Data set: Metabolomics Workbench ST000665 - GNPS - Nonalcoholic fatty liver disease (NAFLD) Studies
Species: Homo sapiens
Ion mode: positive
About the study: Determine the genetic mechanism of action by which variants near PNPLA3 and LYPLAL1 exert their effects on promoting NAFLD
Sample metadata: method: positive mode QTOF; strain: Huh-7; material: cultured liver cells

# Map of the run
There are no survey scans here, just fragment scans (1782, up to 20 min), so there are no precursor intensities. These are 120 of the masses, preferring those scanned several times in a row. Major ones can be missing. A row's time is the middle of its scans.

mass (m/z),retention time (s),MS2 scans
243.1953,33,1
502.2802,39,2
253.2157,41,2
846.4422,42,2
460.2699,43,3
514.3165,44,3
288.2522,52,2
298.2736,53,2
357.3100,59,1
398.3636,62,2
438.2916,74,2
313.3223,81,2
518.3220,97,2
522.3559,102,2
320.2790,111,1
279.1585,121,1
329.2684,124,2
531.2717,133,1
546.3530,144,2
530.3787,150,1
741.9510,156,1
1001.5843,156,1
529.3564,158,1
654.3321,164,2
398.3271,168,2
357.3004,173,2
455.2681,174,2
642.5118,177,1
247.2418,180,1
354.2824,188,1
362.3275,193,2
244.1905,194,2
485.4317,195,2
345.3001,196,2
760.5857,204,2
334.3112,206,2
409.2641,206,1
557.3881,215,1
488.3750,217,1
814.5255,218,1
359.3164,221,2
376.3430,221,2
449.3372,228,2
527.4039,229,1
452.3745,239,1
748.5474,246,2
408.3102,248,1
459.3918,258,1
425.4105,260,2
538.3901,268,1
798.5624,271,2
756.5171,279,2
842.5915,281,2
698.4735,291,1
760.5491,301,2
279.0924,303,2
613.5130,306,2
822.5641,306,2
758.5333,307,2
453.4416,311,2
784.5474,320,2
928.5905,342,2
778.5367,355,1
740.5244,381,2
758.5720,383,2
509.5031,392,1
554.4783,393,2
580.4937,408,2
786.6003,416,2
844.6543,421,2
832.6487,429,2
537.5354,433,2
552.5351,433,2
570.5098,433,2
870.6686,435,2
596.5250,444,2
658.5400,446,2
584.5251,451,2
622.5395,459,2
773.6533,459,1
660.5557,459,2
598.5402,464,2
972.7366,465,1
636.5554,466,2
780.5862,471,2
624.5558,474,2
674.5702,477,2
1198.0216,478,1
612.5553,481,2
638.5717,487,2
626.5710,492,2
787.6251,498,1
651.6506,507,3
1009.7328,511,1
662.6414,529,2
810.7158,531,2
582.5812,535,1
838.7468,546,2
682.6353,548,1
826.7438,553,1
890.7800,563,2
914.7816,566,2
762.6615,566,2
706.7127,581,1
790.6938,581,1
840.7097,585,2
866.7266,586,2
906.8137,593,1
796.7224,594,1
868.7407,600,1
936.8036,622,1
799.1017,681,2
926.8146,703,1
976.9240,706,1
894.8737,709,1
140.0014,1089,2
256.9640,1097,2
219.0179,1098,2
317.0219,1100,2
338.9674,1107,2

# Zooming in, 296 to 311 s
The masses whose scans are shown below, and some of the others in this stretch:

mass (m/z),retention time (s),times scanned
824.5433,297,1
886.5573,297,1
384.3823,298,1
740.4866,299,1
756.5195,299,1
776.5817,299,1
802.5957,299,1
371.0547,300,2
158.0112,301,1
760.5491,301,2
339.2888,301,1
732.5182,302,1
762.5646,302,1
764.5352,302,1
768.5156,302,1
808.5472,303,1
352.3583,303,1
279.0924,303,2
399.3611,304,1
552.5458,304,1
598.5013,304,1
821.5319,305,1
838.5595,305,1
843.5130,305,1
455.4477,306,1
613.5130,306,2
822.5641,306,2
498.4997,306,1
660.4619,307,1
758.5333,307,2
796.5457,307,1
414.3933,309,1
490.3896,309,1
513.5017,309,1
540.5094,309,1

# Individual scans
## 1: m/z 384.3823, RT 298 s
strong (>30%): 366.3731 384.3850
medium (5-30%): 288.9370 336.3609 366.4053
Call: Tentative composition C24H50NO2+. A better scan would help confirm this. Confidence 0.76.
Assigned peaks: 384.3850 = C24H50NO2+ precursor; 366.3731 = C24H48NO+

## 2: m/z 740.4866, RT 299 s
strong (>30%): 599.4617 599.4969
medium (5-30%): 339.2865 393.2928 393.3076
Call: Tentative composition C40H71NO9P+. Confidence 0.71.
Assigned peaks: 599.4617 = C38H64O3P+

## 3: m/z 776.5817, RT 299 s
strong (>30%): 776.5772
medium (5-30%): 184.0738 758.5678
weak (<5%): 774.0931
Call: Tentatively the lipid PC O-34:2;O2 (C42H82NO9P, [M+H]+). Confidence 0.53.
Assigned peaks: 776.5772 = C42H83NO9P+ precursor; 758.5678 = C42H81NO8P+; 184.0738 = C5H15NO4P+

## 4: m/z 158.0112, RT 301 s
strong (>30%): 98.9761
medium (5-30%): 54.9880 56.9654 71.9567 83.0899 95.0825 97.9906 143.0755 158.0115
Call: Reads as inorganic or metal-containing ion. Confidence 0.80.

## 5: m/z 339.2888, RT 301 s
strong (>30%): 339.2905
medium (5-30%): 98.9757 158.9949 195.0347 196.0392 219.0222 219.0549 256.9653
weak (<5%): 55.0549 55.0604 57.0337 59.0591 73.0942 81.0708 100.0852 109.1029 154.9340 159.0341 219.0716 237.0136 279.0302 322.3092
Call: Fragments with one fitting formula: 81.0708 C6H9+, 57.0337 C3H5O+, 55.0549 C4H7+.

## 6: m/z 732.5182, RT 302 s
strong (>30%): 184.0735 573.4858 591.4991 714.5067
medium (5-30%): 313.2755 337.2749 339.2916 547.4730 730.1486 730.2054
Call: Tentative composition C39H75NO9P+. Confidence 0.88. Likely class: Glycerophospholipids.
Assigned peaks: 714.5067 = C39H73NO8P+; 591.4991 = C37H67O5+; 573.4858 = C37H65O4+; 547.4730 = C35H63O4+; 339.2916 = C21H39O3+; 337.2749 = C21H37O3+; 313.2755 = C19H37O3+; 184.0735 = C5H15NO4P+

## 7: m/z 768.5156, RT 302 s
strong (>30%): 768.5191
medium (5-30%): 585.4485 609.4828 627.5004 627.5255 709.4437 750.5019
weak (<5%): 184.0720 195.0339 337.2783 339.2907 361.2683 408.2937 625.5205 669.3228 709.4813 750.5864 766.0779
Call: Neutral losses: C3H9N to 709.4437, C2H8NO4P to 627.5004.

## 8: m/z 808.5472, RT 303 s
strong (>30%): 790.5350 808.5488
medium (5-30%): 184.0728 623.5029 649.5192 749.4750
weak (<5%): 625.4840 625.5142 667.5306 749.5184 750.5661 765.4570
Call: Tentative composition C43H80NNaO9P+. Another ion of the same compound would help confirm this. Confidence 0.63.
Assigned peaks: 808.5488 = C43H80NNaO9P+ precursor; 790.5350 = C43H78NNaO8P+; 749.5184 = C43H74O8P+; 749.4750 = C40H71NaO9P+

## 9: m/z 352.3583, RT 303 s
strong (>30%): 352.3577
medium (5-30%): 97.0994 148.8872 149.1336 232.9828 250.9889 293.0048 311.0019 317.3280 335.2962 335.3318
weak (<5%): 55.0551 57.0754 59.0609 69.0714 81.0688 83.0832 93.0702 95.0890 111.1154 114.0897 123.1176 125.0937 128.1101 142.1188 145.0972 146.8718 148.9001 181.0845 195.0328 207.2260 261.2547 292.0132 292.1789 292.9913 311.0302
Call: Tentative composition C23H46NO+.

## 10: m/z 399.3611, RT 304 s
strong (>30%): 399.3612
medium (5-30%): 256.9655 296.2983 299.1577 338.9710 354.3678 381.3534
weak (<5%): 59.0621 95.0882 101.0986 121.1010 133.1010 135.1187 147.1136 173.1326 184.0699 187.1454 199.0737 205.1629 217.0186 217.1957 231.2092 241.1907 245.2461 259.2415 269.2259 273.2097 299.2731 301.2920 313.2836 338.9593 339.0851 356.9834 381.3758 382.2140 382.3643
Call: Tentative composition C28H47O+.

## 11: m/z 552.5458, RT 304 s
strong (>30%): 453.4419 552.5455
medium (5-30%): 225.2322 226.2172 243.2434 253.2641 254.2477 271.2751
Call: Tentative formulas, best first: C34H70N3O2+, score 0.42.

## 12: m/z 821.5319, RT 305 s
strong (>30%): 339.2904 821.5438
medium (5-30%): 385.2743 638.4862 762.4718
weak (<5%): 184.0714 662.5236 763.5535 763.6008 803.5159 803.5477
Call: Tentative composition C46H78O10P+.
Assigned peaks: 821.5438 = C46H78O10P+ precursor; 339.2904 = C21H39O3+

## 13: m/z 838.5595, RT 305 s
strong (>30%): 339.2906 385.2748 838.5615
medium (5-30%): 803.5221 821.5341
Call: Tentative composition C46H81NO10P+.
Assigned peaks: 838.5615 = C46H81NO10P+ precursor; 821.5341 = C46H78O10P+; 803.5221 = C46H76O9P+; 339.2906 = C21H39O3+

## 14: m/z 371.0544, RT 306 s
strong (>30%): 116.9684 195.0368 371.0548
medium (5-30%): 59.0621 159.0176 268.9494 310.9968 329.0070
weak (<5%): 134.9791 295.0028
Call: Reads as metal adduct ion. Confidence 0.78.

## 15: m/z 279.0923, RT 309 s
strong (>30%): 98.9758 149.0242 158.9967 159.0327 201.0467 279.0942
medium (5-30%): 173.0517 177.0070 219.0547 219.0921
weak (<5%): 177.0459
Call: The ion is C18H16OP+. Much of the strong signal is not assigned to this ion.

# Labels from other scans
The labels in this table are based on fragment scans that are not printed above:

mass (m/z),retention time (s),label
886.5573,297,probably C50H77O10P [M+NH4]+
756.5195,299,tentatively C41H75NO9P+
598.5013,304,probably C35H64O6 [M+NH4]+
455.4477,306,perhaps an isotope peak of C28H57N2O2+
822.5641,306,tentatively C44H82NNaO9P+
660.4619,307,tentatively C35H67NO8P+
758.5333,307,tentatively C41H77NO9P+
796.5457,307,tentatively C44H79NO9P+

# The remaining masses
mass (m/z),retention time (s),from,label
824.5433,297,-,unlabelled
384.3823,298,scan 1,tentatively C24H50NO2+
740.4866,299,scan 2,tentatively C40H71NO9P+
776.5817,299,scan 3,"tentatively PC O-34:2;O2, C42H82NO9P [M+H]+"
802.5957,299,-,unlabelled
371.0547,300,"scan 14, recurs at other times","probably a metal adduct ion (perhaps background, or a peak's tail)"
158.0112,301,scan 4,probably an inorganic or metal-containing ion
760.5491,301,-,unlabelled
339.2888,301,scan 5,unlabelled
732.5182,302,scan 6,tentatively C39H75NO9P+
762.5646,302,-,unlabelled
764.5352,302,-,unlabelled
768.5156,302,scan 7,unlabelled
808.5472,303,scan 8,tentatively C43H80NNaO9P+
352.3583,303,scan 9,tentatively C23H46NO+
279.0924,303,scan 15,probably C18H16OP+ (the spectrum may be mixed)
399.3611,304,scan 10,tentatively C28H47O+
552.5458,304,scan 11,unlabelled
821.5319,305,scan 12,tentatively C46H78O10P+
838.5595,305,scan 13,tentatively C46H81NO10P+
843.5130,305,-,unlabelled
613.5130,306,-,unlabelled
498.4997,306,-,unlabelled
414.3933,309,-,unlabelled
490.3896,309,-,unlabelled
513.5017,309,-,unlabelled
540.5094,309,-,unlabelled